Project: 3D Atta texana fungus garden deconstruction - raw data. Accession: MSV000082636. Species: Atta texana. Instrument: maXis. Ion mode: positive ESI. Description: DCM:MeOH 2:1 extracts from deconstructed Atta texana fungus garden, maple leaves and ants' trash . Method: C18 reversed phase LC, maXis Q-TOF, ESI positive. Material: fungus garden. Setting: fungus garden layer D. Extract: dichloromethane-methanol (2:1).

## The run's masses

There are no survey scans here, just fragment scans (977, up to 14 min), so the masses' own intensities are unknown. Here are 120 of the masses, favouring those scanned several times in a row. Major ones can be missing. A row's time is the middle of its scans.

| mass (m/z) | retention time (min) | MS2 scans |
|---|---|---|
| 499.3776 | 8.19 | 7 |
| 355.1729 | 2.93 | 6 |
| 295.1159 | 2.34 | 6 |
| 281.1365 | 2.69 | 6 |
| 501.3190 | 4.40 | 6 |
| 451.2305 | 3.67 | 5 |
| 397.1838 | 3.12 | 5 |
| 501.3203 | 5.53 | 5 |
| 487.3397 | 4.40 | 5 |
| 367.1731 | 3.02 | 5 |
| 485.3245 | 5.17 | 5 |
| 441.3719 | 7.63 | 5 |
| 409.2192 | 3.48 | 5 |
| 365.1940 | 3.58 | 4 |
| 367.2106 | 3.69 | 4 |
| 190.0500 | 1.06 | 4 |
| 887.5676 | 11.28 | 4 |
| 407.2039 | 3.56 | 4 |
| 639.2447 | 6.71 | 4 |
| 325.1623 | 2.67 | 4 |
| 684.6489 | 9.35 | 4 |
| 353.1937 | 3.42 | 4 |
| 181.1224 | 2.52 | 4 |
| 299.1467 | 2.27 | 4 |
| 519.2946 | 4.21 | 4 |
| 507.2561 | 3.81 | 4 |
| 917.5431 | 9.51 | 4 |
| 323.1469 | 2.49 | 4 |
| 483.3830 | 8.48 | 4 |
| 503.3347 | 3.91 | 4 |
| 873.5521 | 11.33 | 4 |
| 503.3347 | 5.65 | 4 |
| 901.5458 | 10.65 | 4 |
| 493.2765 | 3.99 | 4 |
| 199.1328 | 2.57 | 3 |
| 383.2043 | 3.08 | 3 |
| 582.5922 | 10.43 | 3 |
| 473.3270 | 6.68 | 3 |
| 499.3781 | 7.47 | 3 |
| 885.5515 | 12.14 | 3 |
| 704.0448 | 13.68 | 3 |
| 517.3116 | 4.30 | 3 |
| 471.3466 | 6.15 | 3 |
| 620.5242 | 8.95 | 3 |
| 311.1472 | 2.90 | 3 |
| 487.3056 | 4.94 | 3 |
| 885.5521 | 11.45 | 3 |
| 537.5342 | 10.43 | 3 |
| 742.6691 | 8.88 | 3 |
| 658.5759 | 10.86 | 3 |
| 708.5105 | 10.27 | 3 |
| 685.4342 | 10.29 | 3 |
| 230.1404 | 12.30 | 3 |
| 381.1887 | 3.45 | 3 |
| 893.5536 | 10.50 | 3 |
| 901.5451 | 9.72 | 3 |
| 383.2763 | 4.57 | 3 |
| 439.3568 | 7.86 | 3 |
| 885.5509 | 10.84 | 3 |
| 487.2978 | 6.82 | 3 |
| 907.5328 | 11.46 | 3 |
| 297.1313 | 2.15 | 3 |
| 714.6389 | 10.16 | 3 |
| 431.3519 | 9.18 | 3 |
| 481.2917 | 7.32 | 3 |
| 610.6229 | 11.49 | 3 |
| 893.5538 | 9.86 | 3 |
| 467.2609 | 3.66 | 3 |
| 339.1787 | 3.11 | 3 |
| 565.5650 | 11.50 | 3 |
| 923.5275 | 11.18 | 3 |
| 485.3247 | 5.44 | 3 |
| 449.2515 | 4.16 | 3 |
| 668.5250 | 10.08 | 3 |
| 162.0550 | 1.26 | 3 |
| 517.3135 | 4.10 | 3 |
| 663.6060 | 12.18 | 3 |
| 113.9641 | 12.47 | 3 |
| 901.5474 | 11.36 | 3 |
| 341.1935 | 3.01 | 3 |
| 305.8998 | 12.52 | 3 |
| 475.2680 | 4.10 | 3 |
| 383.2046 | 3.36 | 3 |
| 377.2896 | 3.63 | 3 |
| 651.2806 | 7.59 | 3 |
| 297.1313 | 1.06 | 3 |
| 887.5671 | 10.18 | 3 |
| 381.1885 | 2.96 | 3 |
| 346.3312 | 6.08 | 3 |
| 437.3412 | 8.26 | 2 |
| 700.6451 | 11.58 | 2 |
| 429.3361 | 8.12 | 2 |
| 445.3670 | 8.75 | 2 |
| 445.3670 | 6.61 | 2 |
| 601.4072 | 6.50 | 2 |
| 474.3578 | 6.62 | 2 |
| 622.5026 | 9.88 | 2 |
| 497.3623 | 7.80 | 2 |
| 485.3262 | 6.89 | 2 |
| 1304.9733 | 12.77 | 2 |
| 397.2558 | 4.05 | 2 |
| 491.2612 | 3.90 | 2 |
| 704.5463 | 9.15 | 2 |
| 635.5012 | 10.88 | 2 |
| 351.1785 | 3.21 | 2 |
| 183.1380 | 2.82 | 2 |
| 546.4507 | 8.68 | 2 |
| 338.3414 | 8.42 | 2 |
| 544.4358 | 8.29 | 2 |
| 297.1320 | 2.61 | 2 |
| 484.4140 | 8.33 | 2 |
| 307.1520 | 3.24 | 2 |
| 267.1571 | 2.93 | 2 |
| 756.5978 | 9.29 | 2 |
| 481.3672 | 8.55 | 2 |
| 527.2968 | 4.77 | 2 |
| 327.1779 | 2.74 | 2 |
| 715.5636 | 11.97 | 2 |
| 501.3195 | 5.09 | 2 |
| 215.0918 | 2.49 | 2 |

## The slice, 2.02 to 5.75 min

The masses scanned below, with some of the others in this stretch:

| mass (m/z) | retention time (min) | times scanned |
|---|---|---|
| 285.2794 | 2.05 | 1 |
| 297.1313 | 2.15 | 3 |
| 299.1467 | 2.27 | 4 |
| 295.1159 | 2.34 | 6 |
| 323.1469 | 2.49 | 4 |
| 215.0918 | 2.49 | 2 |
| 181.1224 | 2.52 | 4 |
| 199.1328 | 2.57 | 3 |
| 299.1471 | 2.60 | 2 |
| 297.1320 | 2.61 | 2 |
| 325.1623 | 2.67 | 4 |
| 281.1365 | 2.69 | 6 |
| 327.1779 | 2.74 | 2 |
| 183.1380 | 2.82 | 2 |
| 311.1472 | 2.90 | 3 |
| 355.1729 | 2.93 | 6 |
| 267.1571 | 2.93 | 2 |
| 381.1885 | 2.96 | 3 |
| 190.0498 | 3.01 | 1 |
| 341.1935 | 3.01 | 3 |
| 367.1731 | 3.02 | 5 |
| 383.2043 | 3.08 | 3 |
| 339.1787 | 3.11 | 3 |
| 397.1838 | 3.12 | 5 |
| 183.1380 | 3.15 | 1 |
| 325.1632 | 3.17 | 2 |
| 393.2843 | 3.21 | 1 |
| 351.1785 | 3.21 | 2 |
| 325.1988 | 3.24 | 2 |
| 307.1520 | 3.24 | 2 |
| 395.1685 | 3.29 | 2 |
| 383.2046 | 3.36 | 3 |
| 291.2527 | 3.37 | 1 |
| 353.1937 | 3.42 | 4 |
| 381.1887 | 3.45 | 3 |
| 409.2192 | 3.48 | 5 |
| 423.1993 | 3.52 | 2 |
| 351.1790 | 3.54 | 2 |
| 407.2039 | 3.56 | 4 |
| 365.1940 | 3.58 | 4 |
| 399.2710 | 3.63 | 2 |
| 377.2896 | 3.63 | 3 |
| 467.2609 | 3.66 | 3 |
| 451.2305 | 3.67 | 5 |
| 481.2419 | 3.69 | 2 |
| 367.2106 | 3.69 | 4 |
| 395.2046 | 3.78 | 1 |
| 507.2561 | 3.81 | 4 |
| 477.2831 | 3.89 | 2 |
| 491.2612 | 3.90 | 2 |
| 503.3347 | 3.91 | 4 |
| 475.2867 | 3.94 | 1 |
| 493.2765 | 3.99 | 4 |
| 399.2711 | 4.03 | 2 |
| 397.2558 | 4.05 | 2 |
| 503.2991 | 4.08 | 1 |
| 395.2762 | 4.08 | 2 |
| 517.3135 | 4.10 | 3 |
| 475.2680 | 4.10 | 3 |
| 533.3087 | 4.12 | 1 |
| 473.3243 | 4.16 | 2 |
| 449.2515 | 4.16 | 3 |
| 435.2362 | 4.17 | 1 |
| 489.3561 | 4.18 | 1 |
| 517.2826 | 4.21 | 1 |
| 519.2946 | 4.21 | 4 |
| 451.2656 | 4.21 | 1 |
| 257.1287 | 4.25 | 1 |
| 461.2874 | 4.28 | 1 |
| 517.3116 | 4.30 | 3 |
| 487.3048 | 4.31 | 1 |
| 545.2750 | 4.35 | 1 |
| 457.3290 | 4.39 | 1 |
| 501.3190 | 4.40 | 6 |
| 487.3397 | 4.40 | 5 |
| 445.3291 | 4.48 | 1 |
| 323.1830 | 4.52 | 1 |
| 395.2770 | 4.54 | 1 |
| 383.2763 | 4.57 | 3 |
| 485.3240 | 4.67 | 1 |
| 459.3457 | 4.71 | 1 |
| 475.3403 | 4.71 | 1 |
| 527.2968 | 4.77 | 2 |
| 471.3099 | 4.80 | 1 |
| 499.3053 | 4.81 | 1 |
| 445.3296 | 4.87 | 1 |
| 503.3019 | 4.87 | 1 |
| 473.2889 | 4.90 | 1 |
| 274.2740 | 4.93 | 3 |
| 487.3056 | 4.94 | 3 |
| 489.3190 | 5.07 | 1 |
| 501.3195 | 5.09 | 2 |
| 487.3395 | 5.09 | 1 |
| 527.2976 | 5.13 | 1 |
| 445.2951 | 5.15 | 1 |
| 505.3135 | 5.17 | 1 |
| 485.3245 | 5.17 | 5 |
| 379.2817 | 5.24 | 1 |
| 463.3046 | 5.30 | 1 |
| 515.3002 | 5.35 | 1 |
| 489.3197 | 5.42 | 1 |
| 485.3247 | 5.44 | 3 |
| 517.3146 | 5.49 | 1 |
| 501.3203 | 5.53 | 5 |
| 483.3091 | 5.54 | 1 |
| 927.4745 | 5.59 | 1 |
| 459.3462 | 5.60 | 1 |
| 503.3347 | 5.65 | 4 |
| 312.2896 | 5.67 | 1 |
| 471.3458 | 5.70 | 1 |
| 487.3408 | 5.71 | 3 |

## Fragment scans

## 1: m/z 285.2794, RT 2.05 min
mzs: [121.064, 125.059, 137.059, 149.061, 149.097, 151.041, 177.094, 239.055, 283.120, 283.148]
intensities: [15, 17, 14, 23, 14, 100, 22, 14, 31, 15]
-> Ion formula probably C18H37O2+. This scan alone may not settle the call. Some main peaks are unassigned, so the spectrum may be mixed.

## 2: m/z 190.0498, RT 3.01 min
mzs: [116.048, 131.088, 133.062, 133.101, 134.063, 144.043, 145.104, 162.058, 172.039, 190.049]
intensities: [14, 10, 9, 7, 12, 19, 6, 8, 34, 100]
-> Ion formula C10H8NO3+; adduct and structure open.

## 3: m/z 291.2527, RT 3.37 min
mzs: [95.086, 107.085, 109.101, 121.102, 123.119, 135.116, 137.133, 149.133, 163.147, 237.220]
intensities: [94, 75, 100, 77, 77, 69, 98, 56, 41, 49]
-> Likely formula C16H34O4 ([M+H]+, ion C16H35O4+).

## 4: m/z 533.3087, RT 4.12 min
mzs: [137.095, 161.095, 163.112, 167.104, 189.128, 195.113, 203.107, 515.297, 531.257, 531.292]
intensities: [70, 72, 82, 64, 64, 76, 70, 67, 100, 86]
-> Ion formula probably C28H46NaO8+. This scan alone may not settle the call. Confidence 0.80.
Peaks: 137.095: C9H13O+; 163.112: C11H15O+; 167.104: C8H16NaO2+; 189.128: C13H17O+; 203.107: C13H15O2+; 515.297: C28H44NaO7+ (loss of H2O)

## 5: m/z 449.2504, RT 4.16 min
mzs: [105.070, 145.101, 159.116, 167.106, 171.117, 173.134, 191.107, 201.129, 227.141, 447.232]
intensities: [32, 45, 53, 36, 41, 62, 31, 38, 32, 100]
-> By mass alone: 171.117 C13H15+, 159.116 C12H15+, 145.101 C11H13+, 105.070 C8H9+. No formula scored well. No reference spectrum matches.

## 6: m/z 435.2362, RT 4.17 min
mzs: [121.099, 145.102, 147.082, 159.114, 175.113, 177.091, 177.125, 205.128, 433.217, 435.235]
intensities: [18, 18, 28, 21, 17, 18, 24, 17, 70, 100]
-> Ion formula probably C24H35O7+. This scan alone may not settle the call.

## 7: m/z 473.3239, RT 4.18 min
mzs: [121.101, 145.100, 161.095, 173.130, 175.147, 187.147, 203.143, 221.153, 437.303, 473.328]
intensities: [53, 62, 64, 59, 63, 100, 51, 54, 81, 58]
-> Ion formula probably C29H45O5+. Confidence 0.62.
Peaks: 121.101: C9H13+; 145.100: C11H13+; 175.147: C13H19+; 187.147: C14H19+; 203.143: C14H19O+; 221.153: C14H21O2+; 437.303: C29H41O3+ (loss of 2 H2O); 473.328: precursor

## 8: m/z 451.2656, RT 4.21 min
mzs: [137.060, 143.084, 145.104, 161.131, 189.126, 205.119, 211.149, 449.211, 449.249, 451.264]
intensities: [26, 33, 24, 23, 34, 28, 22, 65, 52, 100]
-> By mass alone: 137.060 C8H9O2+. No formula scored well. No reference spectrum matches.

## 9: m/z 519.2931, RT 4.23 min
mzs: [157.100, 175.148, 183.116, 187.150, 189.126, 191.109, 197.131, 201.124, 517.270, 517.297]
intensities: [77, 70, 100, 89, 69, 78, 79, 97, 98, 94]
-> Ion formula C29H43O8+; adduct and structure open. This scan alone may not settle the call.

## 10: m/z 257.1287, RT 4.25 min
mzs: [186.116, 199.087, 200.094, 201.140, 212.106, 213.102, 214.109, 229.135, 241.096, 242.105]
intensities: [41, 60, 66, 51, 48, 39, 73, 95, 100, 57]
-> Ion formula probably C15H17N2O2+.

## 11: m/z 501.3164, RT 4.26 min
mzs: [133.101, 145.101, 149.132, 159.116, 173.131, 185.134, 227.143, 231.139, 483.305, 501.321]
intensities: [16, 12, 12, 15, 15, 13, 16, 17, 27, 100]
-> Ion formula probably C28H46NaO6+. This scan alone may not settle the call. Confidence 0.76.
Peaks: 145.101: C11H13+; 149.132: C11H17+; 159.116: C12H15+; 227.143: C16H19O+; 231.139: C15H19O2+; 483.305: C28H44NaO5+ (loss of H2O); 501.321: precursor

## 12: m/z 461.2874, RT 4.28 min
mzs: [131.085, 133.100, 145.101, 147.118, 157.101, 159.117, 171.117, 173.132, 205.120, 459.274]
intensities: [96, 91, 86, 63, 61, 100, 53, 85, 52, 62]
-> Ion formula probably C27H41O6+. This scan alone may not settle the call. Confidence 0.77.
Peaks: 131.085: C10H11+; 145.101: C11H13+; 157.101: C12H13+; 159.117: C12H15+; 171.117: C13H15+; 173.132: C13H17+

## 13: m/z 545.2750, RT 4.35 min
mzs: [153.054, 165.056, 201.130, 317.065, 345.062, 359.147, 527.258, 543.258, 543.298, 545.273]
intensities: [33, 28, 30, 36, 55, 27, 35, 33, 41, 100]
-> Ion formula C30H41O9+; adduct and structure open. This scan alone may not settle the call.

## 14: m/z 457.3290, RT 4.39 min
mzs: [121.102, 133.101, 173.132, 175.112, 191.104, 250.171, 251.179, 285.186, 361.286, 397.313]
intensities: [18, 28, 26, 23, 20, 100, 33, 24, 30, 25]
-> Ion formula probably C29H45O4+. This scan alone may not settle the call. Confidence 0.89.
Peaks: 173.132: C13H17+; 175.112: C12H15O+; 250.171: C19H22+•; 251.179: C19H23+

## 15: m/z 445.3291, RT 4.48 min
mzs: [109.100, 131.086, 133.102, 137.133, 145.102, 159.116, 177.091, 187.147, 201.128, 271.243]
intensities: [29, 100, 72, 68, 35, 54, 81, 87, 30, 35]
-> [M+H]+ of C28H44O4; a weak lead is CCC=CCC=CCC=CCC=CCC=CCCCC(=O)OC(CCCCC)CC(=O)O or something close to it. Confidence 0.69.
Peaks: 109.100: C8H13+; 131.086: C10H11+; 137.133: C10H17+; 145.102: C11H13+; 159.116: C12H15+; 177.091: C11H13O2+; 201.128: C14H17O+; 271.243: C20H31+ (loss of C8H14O4)
Candidates for C28H44O4 [M+H]+, with the chance of each: CCC=CCC=CCC=CCC=CCC=CCCCC(=O)OC(CCCCC)CC(=O)O 13%; CCC=CCC=CCC=CCC=CCC=CCCCCCC(=O)OC(CCC)CC(=O)O 13%; not listed 74%

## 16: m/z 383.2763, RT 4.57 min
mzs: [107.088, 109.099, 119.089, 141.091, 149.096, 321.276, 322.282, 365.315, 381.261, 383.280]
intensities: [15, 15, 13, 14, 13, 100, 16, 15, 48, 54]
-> By mass alone: 149.096 C10H13O+, 141.091 C8H13O2+. No formula scored well. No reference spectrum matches.

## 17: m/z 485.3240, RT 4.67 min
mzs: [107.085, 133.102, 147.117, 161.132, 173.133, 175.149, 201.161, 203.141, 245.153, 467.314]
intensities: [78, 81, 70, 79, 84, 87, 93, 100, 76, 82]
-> Ion formula C30H45O5+; adduct and structure open.

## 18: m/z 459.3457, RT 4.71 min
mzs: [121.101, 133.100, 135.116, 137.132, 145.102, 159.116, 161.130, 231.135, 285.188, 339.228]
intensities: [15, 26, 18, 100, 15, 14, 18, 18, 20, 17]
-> Ion formula probably C29H47O4+. Confidence 0.63.
Peaks: 121.101: C9H13+; 135.116: C10H15+; 137.132: C10H17+; 159.116: C12H15+

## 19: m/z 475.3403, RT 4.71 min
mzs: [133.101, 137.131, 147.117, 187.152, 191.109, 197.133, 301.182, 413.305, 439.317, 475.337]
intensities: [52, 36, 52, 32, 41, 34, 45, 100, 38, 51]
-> By mass alone: 147.117 C11H15+. No formula scored well. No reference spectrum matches.

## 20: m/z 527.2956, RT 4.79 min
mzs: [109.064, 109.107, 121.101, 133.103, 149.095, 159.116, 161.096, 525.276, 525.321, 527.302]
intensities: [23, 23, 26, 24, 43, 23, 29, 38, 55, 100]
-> By mass alone: 159.116 C12H15+, 121.101 C9H13+. No formula scored well. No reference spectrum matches.

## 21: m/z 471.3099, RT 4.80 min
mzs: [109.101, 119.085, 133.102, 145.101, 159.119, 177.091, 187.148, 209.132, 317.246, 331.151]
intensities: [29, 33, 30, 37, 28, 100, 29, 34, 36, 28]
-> Ion formula probably C29H43O5+. Confidence 0.82.
Peaks: 109.101: C8H13+; 119.085: C9H11+; 145.101: C11H13+; 177.091: C11H13O2+; 187.148: C14H19+; 209.132: C16H17+; 317.246: C21H33O2+ (loss of C8H10O3)

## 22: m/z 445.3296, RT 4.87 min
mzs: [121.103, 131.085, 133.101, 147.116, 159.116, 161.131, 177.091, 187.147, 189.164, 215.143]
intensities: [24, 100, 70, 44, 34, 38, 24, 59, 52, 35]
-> [M+H]+ of C28H44O4; a weak lead is CCC=CCC=CCC=CCC=CCC=CCCCC(=O)OC(CCCCC)CC(=O)O or something close to it. Confidence 0.66.
Peaks: 131.085: C10H11+; 147.116: C11H15+; 159.116: C12H15+; 177.091: C11H13O2+; 187.147: C14H19+; 189.164: C14H21+; 215.143: C15H19O+
Candidates for C28H44O4 [M+H]+, with the chance of each: CCC=CCC=CCC=CCC=CCC=CCCCC(=O)OC(CCCCC)CC(=O)O 18%; CCC=CCC=CCC=CCC=CCC=CCCCCCC(=O)OC(CCC)CC(=O)O 14%; not listed 68%

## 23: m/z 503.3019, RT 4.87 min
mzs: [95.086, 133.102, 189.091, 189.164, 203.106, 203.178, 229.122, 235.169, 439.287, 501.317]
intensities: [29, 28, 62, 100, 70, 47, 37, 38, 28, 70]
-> Ion formula probably C29H43O7+. This scan alone may not settle the call. Confidence 0.79.
Peaks: 95.086: C7H11+; 189.091: C12H13O2+; 189.164: C14H21+; 203.106: C13H15O2+; 203.178: C15H23+; 229.122: C15H17O2+; 235.169: C15H23O2+

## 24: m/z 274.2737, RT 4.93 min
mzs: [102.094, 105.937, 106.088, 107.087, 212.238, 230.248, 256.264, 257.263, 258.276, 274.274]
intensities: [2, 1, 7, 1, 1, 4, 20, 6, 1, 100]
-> Likely formula C16H35NO2 ([M+H]+, ion C16H36NO2+). This scan alone may not settle the call. Confidence 0.78.
Peaks: 212.238: C14H30N+ (loss of C2H6O2); 230.248: C14H32NO+ (loss of C2H4O); 256.264: C16H34NO+ (loss of H2O); 274.274: precursor
Candidates, with the chance of each: Palmitic acid, CCCCCCCCCCCCCCCC(=O)O as [M+NH4]+ 7%; Lauryldiethanolamine, CCCCCCCCCCCCN(CCO)CCO as [M+H]+ 5%; not listed 88%

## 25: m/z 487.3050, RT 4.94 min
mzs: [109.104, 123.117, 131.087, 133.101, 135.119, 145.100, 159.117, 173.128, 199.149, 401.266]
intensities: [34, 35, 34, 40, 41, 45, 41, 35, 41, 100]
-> Ion formula probably C29H43O6+.

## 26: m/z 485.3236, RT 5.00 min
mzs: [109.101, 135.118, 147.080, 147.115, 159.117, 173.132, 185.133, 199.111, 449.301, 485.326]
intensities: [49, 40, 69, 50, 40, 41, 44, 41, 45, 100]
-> Ion formula C30H45O5+; adduct and structure open. This scan alone may not settle the call. Confidence 0.93.
Peaks: 109.101: C8H13+; 147.080: C10H11O+; 159.117: C12H15+; 173.132: C13H17+; 185.133: C14H17+; 199.111: C14H15O+; 485.326: precursor
Candidates for C30H48O7 [M+H-2H2O]+, with the chance of each: CC1(C)CCC2(C(=O)O)CCC3(C)C(=CCC4C5(C)CC(O)C(O)C(CO)(CO)C5CCC43C)C2C1O 11%; not listed 89%

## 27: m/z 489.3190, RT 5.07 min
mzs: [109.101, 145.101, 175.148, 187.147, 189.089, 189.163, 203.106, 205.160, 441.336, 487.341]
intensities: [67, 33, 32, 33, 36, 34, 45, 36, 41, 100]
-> Ion formula probably C29H45O6+. Confidence 0.79.
Peaks: 109.101: C8H13+; 145.101: C11H13+; 175.148: C13H19+; 187.147: C14H19+; 189.163: C14H21+; 203.106: C13H15O2+; 205.160: C14H21O+

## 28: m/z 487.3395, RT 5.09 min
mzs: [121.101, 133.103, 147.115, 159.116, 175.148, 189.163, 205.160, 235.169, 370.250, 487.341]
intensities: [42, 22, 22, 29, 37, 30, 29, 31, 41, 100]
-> Ion formula C30H47O5+; adduct and structure open. Confidence 0.95.
Peaks: 121.101: C9H13+; 159.116: C12H15+; 175.148: C13H19+; 189.163: C14H21+; 235.169: C15H23O2+; 370.250: C24H34O3+•; 487.341: precursor

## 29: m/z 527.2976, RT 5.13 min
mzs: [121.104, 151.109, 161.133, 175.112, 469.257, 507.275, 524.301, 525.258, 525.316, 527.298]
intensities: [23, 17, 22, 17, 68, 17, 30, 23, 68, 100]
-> By mass alone: 161.133 C12H17+. No formula scored well. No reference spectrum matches.

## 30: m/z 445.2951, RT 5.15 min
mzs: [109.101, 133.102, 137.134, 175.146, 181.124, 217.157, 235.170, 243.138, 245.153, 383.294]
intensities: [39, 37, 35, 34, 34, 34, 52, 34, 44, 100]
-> Ion formula C27H41O5+; adduct and structure open. Confidence 0.98.
Peaks: 109.101: C8H13+; 243.138: C16H19O2+; 245.153: C16H21O2+; 383.294: C26H39O2+ (loss of CH2O3)

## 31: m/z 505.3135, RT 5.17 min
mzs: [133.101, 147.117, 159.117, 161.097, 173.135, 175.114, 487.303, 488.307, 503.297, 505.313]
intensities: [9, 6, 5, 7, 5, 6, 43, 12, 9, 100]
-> Ion formula C27H46NaO7+; adduct and structure open. Confidence 0.91.
Peaks: 147.117: C11H15+; 159.117: C12H15+; 161.097: C11H13O+; 487.303: C27H44NaO6+ (loss of H2O); 505.313: precursor

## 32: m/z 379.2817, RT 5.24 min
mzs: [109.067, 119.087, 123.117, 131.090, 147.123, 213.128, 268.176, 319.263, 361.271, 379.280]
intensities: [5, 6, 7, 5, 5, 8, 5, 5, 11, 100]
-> Losses from the precursor: H2O to 361.271. By mass alone: 147.123 C5H15N4O+, 123.117 C9H15+. Tentative formulas, best first: C19H35N6O2+ 0.33. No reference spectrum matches.

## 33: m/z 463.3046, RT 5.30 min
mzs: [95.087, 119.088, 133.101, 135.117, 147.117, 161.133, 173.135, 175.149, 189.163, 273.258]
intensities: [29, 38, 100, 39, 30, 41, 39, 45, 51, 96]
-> Ion formula C27H43O6+; adduct and structure open.

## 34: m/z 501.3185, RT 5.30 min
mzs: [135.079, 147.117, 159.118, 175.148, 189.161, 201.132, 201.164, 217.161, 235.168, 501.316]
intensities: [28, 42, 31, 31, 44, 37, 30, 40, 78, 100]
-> By mass alone: 147.117 C11H15+. No formula scored well. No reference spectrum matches.

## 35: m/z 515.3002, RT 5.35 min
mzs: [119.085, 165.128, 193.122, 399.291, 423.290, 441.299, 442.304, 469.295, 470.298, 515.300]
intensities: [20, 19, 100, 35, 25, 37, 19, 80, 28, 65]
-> Ion formula C30H43O7+; adduct and structure open. Confidence 0.99.
Peaks: 119.085: C9H11+; 165.128: C11H17O+; 193.122: C12H17O2+; 423.290: C28H39O3+ (loss of C2H4O4); 441.299: C28H41O4+ (loss of C2H2O3); 469.295: C29H41O5+ (loss of CH2O2); 515.300: precursor

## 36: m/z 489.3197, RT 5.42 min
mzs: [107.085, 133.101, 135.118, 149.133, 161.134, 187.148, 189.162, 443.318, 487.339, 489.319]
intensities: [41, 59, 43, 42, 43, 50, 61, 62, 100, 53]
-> Ion formula probably C29H45O6+.

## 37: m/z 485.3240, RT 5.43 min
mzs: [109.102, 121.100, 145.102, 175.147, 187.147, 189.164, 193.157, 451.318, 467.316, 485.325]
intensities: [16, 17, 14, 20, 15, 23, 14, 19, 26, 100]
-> Ion formula C30H45O5+; adduct and structure open.

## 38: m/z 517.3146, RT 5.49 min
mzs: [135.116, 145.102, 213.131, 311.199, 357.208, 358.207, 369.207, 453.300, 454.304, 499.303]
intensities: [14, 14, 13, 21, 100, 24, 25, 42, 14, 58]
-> Ion formula C30H45O7+; adduct and structure open.

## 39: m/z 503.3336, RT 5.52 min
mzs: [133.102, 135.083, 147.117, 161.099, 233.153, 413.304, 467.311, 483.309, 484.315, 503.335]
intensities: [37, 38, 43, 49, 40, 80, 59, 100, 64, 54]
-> By mass alone: 147.117 C11H15+. No formula scored well. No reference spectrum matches.

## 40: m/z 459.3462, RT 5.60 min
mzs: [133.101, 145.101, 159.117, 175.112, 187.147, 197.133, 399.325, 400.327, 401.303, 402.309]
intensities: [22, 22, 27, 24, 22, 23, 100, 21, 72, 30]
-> Likely formula C29H46O4 ([M+H]+, ion C29H47O4+). Confidence 0.86.
Peaks: 145.101: C11H13+; 159.117: C12H15+; 175.112: C12H15O+; 187.147: C14H19+; 399.325: C27H43O2+ (loss of C2H4O2); 401.303: C26H41O3+ (loss of C3H6O)

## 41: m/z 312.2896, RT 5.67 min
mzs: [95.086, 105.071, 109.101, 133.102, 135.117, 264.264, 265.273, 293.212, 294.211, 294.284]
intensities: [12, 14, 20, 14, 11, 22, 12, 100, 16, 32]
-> Ion formula C19H38NO2+; adduct and structure open. Some main peaks are unassigned, so the spectrum may be mixed.

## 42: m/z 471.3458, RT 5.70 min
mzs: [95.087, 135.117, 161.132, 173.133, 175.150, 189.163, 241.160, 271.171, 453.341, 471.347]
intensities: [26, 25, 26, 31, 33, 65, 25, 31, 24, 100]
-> Ion formula C30H47O4+; adduct and structure open.

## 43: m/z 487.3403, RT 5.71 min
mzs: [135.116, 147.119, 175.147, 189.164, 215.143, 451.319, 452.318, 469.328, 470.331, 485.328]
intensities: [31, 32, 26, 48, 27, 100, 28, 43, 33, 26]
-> Likely formula C30H46O5 ([M+H]+, ion C30H47O5+). Confidence 0.74.
Peaks: 135.116: C10H15+; 175.147: C13H19+; 189.164: C14H21+; 215.143: C15H19O+; 451.319: C30H43O3+ (loss of 2 H2O)

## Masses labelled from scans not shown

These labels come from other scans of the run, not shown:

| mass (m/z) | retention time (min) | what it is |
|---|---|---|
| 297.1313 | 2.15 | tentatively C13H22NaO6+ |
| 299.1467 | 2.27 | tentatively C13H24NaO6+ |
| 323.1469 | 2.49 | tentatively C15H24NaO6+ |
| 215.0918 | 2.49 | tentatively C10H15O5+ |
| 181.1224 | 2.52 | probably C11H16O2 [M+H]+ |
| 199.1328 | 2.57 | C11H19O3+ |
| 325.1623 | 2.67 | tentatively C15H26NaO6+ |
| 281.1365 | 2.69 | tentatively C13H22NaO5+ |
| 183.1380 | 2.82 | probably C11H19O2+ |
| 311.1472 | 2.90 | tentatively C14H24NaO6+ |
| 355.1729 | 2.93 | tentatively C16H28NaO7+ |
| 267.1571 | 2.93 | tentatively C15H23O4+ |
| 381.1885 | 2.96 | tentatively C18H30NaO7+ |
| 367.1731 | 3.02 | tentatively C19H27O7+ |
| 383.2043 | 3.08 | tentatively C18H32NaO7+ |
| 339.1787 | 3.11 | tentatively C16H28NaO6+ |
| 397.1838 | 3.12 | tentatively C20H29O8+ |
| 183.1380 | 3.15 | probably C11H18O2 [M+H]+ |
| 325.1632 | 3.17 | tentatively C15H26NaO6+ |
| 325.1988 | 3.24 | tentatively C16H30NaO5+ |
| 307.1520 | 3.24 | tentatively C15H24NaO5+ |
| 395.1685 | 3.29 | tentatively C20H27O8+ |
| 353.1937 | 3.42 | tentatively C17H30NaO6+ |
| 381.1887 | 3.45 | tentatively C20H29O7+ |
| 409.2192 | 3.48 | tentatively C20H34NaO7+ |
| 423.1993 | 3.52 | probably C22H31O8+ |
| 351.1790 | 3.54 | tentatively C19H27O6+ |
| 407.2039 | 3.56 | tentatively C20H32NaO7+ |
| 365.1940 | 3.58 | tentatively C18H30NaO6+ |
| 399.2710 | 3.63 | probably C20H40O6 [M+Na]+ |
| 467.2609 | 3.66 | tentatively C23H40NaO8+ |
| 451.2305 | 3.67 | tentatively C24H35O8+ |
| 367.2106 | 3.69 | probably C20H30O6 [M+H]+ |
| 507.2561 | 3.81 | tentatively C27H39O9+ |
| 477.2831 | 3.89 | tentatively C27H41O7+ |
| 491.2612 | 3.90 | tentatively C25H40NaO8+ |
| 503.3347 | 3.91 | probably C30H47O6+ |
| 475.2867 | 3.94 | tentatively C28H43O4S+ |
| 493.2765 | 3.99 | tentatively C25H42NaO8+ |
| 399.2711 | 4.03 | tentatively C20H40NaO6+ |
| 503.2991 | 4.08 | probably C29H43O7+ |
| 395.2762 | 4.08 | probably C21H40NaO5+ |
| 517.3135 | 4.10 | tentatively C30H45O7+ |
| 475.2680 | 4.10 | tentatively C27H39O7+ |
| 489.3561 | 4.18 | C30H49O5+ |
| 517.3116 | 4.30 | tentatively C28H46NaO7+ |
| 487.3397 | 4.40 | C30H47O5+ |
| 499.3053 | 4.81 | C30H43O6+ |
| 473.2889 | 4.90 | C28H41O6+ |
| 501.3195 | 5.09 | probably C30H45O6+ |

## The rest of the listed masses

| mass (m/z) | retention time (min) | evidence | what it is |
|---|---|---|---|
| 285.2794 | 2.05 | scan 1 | tentatively C18H37O2+ (the spectrum may be mixed) |
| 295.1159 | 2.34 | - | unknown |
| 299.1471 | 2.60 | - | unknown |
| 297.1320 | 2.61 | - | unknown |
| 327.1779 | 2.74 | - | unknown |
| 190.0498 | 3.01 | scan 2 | probably C10H8NO3+ |
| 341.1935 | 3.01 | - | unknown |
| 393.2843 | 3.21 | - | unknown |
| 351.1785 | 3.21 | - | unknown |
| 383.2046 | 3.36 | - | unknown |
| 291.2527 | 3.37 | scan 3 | probably C16H34O4 [M+H]+ |
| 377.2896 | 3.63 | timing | probably [M+H]+ of the molecule that gives 399.2710 (C20H40O6) |
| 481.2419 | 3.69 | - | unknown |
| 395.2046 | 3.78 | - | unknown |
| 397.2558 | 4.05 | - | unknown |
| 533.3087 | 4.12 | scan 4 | tentatively C28H46NaO8+ |
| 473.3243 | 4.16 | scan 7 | tentatively C29H45O5+ |
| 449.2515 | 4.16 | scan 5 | unknown |
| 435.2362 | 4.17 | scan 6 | tentatively C24H35O7+ |
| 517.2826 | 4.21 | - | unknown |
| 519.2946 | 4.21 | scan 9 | probably C29H43O8+ |
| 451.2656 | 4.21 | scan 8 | unknown |
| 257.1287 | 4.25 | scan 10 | tentatively C15H17N2O2+ |
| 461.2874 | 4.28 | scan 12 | tentatively C27H41O6+ |
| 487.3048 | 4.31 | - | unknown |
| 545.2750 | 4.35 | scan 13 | probably C30H41O9+ |
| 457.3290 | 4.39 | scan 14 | tentatively C29H45O4+ |
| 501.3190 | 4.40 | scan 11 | tentatively C28H46NaO6+ |
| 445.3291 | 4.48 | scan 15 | tentatively CCC=CCC=CCC=CCC=CCC=CCCCC(=O)OC(CCCCC)CC(=O)O or an isomer, C28H44O4 [M+H]+ |
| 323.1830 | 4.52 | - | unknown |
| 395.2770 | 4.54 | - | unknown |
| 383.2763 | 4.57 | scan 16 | unknown |
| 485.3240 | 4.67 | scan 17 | probably C30H45O5+ |
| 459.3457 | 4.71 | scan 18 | tentatively C29H47O4+ |
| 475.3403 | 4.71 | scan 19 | unknown |
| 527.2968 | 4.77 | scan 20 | unknown |
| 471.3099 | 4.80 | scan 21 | tentatively C29H43O5+ |
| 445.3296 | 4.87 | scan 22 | tentatively CCC=CCC=CCC=CCC=CCC=CCCCC(=O)OC(CCCCC)CC(=O)O or an isomer, C28H44O4 [M+H]+ |
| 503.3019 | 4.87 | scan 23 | tentatively C29H43O7+ |
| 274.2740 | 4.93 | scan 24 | probably C16H35NO2 [M+H]+ |
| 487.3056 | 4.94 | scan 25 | tentatively C29H43O6+ |
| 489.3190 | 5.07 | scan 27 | tentatively C29H45O6+ |
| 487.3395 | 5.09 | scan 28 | C30H47O5+ |
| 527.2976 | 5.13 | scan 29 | unknown |
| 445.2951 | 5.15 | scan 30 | C27H41O5+ |
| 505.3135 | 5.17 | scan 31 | C27H46NaO7+ |
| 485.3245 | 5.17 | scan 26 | probably C30H45O5+ |
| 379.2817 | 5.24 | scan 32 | unknown |
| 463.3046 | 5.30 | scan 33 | probably C27H43O6+ |
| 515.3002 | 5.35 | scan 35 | C30H43O7+ |
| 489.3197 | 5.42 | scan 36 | tentatively C29H45O6+ |
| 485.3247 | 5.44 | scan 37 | probably C30H45O5+ |
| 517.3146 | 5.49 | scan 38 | probably C30H45O7+ |
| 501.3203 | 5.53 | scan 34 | unknown |
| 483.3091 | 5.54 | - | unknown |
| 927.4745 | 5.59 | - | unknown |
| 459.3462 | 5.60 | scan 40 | probably C29H46O4 [M+H]+ |
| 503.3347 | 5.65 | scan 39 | unknown |
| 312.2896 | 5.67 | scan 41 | probably C19H38NO2+ (the spectrum may be mixed) |
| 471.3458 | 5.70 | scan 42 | probably C30H47O4+ |
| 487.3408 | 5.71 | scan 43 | probably C30H46O5 [M+H]+ |

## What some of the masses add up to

- At 3.63 min, 2 masses probably come from one molecule, C20H40O6: 399.2710 [M+Na]+ and 377.2896 [M+H]+.